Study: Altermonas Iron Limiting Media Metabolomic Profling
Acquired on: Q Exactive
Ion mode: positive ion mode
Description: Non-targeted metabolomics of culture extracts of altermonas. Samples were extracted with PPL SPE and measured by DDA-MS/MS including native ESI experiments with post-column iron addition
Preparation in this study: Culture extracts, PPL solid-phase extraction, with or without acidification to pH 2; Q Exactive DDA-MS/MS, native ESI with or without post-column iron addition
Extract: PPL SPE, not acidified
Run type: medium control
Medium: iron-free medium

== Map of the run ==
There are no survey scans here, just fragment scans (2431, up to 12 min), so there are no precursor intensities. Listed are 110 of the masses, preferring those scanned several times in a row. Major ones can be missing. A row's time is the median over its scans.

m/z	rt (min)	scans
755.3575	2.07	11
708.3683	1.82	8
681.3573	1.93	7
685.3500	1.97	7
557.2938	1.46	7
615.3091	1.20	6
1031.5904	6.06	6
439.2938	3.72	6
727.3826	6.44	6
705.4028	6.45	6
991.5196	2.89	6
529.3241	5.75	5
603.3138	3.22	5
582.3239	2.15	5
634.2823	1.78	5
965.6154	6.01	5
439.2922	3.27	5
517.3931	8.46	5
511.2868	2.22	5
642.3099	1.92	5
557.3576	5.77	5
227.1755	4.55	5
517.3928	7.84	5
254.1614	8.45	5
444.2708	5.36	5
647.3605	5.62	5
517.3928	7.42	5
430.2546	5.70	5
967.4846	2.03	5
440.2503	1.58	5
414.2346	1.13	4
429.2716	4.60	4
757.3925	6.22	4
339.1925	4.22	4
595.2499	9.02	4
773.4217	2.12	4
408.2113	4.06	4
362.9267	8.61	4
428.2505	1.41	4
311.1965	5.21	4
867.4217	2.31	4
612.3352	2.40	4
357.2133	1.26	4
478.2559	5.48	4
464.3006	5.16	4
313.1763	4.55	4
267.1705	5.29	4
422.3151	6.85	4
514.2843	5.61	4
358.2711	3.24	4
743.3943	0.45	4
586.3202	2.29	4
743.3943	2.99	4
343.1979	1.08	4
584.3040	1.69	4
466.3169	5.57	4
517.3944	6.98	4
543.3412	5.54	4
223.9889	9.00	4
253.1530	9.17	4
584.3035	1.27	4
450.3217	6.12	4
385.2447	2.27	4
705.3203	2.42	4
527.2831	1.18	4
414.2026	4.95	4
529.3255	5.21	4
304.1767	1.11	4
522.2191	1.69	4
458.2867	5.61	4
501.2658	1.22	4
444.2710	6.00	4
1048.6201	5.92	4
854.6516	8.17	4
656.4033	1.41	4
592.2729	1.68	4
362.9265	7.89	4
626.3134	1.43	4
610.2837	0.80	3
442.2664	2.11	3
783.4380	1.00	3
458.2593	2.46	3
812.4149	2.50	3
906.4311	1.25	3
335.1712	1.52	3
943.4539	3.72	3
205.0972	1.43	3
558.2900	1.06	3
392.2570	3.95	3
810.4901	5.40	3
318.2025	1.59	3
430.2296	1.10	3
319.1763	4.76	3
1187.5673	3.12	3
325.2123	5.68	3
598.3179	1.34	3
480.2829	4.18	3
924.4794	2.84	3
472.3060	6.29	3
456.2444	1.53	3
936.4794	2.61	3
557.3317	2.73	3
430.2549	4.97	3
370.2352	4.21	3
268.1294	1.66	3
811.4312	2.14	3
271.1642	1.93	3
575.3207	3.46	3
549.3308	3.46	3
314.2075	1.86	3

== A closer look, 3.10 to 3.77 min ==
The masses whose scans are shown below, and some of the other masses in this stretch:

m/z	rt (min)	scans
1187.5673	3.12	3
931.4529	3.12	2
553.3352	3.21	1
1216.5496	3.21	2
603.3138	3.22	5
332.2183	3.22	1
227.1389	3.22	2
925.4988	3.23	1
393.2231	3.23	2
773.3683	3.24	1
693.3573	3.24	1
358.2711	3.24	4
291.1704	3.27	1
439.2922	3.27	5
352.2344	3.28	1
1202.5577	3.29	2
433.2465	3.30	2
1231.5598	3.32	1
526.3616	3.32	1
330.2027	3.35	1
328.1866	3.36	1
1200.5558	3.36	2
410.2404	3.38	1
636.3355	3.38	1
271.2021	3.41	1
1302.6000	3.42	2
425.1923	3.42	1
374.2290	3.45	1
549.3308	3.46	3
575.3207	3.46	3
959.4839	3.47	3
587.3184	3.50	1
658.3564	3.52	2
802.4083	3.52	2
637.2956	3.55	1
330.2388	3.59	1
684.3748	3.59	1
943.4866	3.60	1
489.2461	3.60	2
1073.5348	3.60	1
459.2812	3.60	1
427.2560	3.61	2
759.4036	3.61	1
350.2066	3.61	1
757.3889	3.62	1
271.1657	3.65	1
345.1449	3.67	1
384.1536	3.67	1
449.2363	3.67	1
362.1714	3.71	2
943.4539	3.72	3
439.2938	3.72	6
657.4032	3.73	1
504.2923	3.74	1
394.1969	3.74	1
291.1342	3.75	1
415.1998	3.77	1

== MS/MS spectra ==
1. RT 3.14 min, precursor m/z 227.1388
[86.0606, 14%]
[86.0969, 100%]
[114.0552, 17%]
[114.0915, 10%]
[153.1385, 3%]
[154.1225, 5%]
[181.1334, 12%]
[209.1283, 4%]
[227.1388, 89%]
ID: Assigned ions: 181.1334 C10H17N2O+, 114.0552 C5H8NO2+, 86.0969 C5H12N+, 86.0606 C4H8NO+. C11H19N2O3+; most likely C11H18N2O3 as [M+H]+. No structure assigned.
Candidates for C11H18N2O3 [M+H]+, with the chance of each:
  CC(C)CC1NC(=O)C2C(O)CCN2C1=O (27%)
  cyclo(L-Leu-L-4-Hyp), CC(C)CC1NC(=O)C2CC(O)CN2C1=O (12%)
  cyclo(2-Hydroxy-Pro-Leu), CC(C)CC1NC(=O)C2(O)CCCN2C1=O (9%)
  CCC(C)C1NC(=O)C2C(O)CCN2C1=O (6%)
  CC(C)CC1N=C(O)C2CCC(O)N2C1=O (6%)
  other (40%)

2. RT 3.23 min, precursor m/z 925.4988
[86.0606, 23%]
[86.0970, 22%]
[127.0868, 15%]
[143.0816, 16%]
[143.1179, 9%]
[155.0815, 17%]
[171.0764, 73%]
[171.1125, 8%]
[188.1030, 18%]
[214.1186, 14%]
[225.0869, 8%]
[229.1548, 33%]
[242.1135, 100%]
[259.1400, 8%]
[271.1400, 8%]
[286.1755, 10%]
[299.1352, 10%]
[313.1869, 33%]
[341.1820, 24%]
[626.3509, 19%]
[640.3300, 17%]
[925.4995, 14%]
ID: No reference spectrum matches. No confident formula. Fragments with one fitting formula: 171.0764 C7H11N2O3+, 155.0815 C7H11N2O2+, 143.0816 C6H11N2O2+, 86.0970 C5H12N+, 86.0606 C4H8NO+.

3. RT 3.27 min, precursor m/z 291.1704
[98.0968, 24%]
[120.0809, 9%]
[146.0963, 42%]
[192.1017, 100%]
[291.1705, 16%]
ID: Fragments: 192.1017 C11H14NO2+, 146.0963 C10H12N+, 120.0809 C8H10N+, 98.0968 C6H12N+. C16H23N2O3+; most likely C16H22N2O3 as [M+H]+. No structure assigned.

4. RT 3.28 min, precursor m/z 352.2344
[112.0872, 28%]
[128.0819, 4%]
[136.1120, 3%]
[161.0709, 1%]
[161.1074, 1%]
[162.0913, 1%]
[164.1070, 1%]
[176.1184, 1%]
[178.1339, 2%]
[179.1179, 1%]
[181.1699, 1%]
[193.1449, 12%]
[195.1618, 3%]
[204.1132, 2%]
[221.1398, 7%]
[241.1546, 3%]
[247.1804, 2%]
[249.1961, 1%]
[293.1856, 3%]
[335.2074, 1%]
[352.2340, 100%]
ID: Fragment formulas: 193.1449 C10H17N4+, 112.0872 C5H10N3+. Composition C17H30N5O3+; not identified further. Likely class: Carboxylic acids and derivatives.

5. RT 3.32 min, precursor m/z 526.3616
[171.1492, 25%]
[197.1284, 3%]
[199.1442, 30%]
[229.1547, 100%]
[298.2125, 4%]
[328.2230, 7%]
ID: Peaks explained: 229.1547 C11H21N2O3+, 199.1442 C10H19N2O2+. Best ion formula, uncertain: C26H48N5O6+.

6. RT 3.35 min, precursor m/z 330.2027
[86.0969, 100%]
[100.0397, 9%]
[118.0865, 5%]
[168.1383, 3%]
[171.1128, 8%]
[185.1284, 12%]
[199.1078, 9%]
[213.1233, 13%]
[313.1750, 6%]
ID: Peaks explained: 213.1233 C10H17N2O3+, 199.1078 C9H15N2O3+, 185.1284 C9H17N2O2+, 86.0969 C5H12N+. C15H28N3O5+; most likely C15H27N3O5 as [M+H]+. No structure assigned.

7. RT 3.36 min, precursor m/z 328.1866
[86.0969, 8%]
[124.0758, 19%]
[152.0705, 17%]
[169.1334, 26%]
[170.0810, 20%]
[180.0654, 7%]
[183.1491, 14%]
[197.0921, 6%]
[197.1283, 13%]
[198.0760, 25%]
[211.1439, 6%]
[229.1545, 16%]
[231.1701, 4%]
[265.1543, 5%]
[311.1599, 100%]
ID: Assigned ions: 311.1599 C15H23N2O5+, 198.0760 C9H12NO4+, 170.0810 C8H12NO3+, 169.1334 C9H17N2O+. Composition C15H26N3O5+; not identified further. Likely class: Carboxylic acids and derivatives.

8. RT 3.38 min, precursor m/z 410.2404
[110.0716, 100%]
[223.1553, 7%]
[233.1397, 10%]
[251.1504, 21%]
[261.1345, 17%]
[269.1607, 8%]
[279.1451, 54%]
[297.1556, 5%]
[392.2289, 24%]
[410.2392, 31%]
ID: C19H32N5O5+; most likely C19H31N5O5 as [M+H]+. No structure assigned. Likely class: Polypeptides.

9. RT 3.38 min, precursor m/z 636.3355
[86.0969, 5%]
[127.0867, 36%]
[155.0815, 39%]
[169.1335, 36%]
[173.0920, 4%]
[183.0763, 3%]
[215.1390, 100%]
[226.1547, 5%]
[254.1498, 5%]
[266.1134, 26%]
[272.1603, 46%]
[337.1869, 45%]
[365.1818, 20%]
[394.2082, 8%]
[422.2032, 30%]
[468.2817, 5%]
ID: Assigned ions: 422.2032 C19H28N5O6+, 272.1603 C12H22N3O4+, 215.1390 C10H19N2O3+, 169.1335 C9H17N2O+, 155.0815 C7H11N2O2+, 127.0867 C6H11N2O+. C29H46N7O9+; most likely C29H45N7O9 as [M+H]+. No structure assigned. Likely class: Polypeptides.
Candidates for C29H45N7O9 [M+H]+, with the chance of each:
  CC(C)C(NC(=O)C1CCCN1C(=O)CNC(=O)C(NC(=O)C1CCCN1C(=O)CNC(=O)C1CCC(=O)N1)C(C)C)C(=O)O (in silico) (15%)
  other (85%)

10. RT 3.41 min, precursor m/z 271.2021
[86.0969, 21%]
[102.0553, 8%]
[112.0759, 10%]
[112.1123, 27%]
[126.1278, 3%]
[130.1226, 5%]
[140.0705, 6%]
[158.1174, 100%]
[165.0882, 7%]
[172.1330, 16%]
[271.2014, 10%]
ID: Peaks explained: 158.1174 C8H16NO2+, 112.1123 C7H14N+, 86.0969 C5H12N+. C14H27N2O3+; most likely C14H26N2O3 as [M+H]+. No structure assigned.
Candidates for C14H26N2O3 [M+H]+, with the chance of each:
  CC(C)CC(NC(C)C(=O)NC1CCCC1)C(=O)O (45%)
  CC(C)CC(NC(C)C(=O)N1CCCCC1)C(=O)O (19%)
  other (36%)

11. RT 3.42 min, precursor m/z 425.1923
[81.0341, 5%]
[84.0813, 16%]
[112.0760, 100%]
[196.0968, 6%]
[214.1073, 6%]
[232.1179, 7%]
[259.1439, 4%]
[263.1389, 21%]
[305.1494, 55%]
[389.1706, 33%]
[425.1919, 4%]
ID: Fragments: 389.1706 C20H25N2O6+, 305.1494 C16H21N2O4+, 112.0760 C6H10NO+. C20H29N2O8+; most likely C20H28N2O8 as [M+H]+. No structure assigned. Likely class: Carboxylic acids and derivatives.

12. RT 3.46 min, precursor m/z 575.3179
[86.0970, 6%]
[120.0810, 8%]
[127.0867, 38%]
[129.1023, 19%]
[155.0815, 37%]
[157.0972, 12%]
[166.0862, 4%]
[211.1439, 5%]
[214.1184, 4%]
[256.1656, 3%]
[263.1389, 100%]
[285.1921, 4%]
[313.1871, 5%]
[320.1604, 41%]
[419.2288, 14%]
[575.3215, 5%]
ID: Fragment formulas: 320.1604 C16H22N3O4+, 263.1389 C14H19N2O3+, 127.0867 C6H11N2O+. C28H43N6O7+; most likely C28H42N6O7 as [M+H]+. No structure assigned. Likely class: Polypeptides.
Candidates for C28H42N6O7 [M+H]+, with the chance of each:
  CC(C)C(NC(=O)CN)C(=O)NC(C(=O)NCC(=O)N1CCCC1C(=O)NC(Cc1ccccc1)C(=O)O)C(C)C (in silico) (13%)
  CC(C)C(N)C(=O)NCC(=O)NC(C(=O)NCC(=O)N1CCCC1C(=O)NC(Cc1ccccc1)C(=O)O)C(C)C (in silico) (4%)
  other (83%)

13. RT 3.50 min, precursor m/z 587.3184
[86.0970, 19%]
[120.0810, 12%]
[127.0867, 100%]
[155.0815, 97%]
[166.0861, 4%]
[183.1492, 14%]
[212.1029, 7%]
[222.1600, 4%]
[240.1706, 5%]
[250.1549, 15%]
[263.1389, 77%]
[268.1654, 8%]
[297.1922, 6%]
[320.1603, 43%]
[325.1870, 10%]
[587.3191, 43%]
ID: Fragment formulas: 155.0815 C7H11N2O2+, 127.0867 C6H11N2O+. C29H43N6O7+; most likely C29H42N6O7 as [M+H]+. No structure assigned. Likely class: Polypeptides.
Candidates for C29H42N6O7 [M+H]+, with the chance of each:
  CC(C)CC(NC(=O)C1CCCN1C(=O)CN)C(=O)NCC(=O)N1CCCC1C(=O)NC(Cc1ccccc1)C(=O)O (in silico) (12%)
  other (88%)

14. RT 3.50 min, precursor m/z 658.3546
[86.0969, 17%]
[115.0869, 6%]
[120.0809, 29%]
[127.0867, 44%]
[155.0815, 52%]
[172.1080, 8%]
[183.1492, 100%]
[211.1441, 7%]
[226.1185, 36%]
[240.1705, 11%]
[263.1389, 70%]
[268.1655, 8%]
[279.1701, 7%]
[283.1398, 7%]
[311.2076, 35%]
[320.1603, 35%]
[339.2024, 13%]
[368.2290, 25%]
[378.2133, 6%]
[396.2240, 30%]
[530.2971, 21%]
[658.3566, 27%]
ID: Assigned ions: 263.1389 C14H19N2O3+, 183.1492 C10H19N2O+. C32H48N7O8+; most likely C32H47N7O8 as [M+H]+. No structure assigned. Likely class: Polypeptides.

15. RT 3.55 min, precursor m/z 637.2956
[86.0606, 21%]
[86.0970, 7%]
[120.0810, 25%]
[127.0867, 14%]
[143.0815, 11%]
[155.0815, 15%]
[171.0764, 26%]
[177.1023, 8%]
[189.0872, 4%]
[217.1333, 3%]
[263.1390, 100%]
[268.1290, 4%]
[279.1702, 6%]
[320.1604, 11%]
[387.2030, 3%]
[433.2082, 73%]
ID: C32H41N6O8+; most likely C32H40N6O8 as [M+H]+. No structure assigned.
Candidates for C32H40N6O8 [M+H]+, with the chance of each:
  NCC(=O)NC(Cc1ccccc1)C(=O)N1CC(O)CC1C(=O)NCC(=O)N1CCCC1C(=O)NC(Cc1ccccc1)C(=O)O (in silico) (16%)
  other (84%)

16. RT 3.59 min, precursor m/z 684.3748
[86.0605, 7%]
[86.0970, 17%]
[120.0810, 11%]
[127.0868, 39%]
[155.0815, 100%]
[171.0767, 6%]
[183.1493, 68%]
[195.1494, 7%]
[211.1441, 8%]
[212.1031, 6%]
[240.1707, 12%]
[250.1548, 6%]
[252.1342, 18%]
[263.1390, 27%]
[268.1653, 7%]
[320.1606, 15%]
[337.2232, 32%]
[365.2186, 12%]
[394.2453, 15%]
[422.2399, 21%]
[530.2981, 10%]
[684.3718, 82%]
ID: C34H50N7O8+; most likely C34H49N7O8 as [M+H]+. No structure assigned.
Candidates for C34H49N7O8 [M+H]+, with the chance of each:
  CC(C)CC(NC(=O)C1CCCN1C(=O)CNC(=O)C1CCCN1)C(=O)NCC(=O)N1CCCC1C(=O)NC(Cc1ccccc1)C(=O)O (in silico) (6%)
  CCC(C)C(NC(=O)C1CCCN1C(=O)CNC(=O)C1CCCN1)C(=O)NCC(=O)N1CCCC1C(=O)NC(Cc1ccccc1)C(=O)O (in silico) (6%)
  other (88%)

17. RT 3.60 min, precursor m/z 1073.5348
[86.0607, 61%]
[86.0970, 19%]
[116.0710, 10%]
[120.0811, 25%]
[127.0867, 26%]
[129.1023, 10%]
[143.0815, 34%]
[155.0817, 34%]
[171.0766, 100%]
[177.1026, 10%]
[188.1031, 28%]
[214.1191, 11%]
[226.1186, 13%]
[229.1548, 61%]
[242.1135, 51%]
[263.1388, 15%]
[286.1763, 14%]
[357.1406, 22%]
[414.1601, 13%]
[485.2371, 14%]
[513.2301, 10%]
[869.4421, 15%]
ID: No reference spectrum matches. No confident formula. Fragments with one fitting formula: 171.0766 C7H11N2O3+, 155.0817 C7H11N2O2+, 143.0815 C6H11N2O2+, 127.0867 C6H11N2O+, 86.0607 C4H8NO+.

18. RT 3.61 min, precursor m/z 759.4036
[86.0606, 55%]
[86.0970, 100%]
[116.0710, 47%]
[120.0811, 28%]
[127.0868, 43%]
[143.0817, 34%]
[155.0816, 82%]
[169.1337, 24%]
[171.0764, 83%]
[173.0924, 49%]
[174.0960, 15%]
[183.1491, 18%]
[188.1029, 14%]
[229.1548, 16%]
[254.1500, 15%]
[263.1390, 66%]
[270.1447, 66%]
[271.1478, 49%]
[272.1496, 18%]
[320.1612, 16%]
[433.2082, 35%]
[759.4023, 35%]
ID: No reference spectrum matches. Tentative formulas, best first: C35H59N4O14+, score 0.08. Fragments with one fitting formula: 173.0924 C7H13N2O3+, 171.0764 C7H11N2O3+, 155.0816 C7H11N2O2+, 86.0970 C5H12N+, 86.0606 C4H8NO+.

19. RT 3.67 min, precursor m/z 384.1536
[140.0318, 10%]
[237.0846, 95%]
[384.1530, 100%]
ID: Fragments: 237.0846 C9H14N2NaO4+, 140.0318 C4H7NNaO3+. C18H23N3NaO5+; most likely C18H23N3O5 as [M+Na]+. No structure assigned.

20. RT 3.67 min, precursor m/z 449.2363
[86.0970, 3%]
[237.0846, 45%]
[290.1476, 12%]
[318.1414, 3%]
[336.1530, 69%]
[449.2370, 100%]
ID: Peaks explained: 336.1530 C14H23N3NaO5+, 290.1476 C13H21N3NaO3+, 237.0846 C9H14N2NaO4+, 86.0970 C5H12N+. C20H34N4NaO6+; most likely C20H34N4O6 as [M+Na]+. No structure assigned.

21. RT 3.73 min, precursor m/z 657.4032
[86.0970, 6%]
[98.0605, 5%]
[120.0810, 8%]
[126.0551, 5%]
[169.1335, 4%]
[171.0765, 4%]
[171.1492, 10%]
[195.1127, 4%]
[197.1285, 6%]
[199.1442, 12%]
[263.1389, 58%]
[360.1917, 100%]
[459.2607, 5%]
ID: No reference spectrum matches. No confident formula. Fragments with one fitting formula: 126.0551 C6H8NO2+, 120.0810 C8H10N+, 86.0970 C5H12N+.

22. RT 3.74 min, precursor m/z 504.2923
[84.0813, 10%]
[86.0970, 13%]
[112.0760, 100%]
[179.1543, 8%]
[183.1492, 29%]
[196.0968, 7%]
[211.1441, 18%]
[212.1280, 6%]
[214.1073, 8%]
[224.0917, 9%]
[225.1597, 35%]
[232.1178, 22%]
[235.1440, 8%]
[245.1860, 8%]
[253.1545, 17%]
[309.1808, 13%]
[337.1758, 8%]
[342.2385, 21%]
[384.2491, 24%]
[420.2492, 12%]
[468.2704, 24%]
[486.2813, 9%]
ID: Assigned product ions: 468.2704 C23H38N3O7+, 225.1597 C12H21N2O2+, 183.1492 C10H19N2O+, 112.0760 C6H10NO+. C23H42N3O9+; most likely C23H41N3O9 as [M+H]+. No structure assigned.

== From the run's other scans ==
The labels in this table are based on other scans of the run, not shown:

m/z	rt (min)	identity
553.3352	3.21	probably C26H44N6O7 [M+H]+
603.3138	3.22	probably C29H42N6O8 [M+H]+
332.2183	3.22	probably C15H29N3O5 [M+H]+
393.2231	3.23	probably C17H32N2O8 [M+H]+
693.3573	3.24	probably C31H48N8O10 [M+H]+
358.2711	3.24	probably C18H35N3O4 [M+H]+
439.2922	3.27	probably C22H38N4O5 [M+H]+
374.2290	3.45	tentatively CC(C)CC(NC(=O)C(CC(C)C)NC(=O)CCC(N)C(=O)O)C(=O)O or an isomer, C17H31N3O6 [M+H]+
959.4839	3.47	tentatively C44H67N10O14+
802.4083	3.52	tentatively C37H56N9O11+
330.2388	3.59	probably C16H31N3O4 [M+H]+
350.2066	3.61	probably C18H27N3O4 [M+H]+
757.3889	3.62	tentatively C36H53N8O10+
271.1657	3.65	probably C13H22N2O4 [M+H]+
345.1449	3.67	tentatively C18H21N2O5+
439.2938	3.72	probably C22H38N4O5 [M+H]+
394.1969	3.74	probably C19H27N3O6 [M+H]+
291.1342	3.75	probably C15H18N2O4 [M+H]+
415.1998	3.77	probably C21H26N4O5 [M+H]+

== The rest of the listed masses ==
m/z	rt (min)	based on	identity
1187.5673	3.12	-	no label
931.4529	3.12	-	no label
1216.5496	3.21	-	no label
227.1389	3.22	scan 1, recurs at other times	probably C11H18N2O3 [M+H]+ (perhaps background, or a peak's tail)
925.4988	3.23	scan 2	no label
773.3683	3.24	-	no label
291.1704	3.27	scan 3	probably C16H22N2O3 [M+H]+
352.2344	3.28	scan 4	C17H30N5O3+
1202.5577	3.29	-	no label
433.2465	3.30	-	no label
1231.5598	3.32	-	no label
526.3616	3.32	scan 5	tentatively C26H48N5O6+
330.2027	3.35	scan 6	probably C15H27N3O5 [M+H]+
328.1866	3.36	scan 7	C15H26N3O5+
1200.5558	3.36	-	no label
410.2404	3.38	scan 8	probably C19H31N5O5 [M+H]+
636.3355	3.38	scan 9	probably C29H45N7O9 [M+H]+
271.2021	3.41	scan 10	probably C14H26N2O3 [M+H]+
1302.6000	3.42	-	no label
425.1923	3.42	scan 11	probably C20H28N2O8 [M+H]+
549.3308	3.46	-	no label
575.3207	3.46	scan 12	probably C28H42N6O7 [M+H]+
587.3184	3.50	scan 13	probably C29H42N6O7 [M+H]+
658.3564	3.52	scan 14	probably C32H47N7O8 [M+H]+
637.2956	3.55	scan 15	probably C32H40N6O8 [M+H]+
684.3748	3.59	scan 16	probably C34H49N7O8 [M+H]+
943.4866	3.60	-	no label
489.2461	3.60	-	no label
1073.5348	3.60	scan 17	no label
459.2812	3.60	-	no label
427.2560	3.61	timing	probably [M+H]+ of the molecule that gives 449.2363 (C20H34N4O6)
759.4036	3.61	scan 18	no label
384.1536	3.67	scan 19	probably C18H23N3O5 [M+Na]+
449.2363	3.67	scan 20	probably C20H34N4O6 [M+Na]+
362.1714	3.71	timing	probably [M+H]+ of the molecule that gives 384.1536 (C18H23N3O5)
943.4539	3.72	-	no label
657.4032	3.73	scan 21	no label
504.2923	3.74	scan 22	probably C23H41N3O9 [M+H]+

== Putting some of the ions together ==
- At 3.67 min, 2 masses probably come from one molecule, C18H23N3O5: 384.1536 [M+Na]+ and 362.1714 [M+H]+.
- At 3.67 min, 2 masses probably come from one molecule, C20H34N4O6: 449.2363 [M+Na]+ and 427.2560 [M+H]+.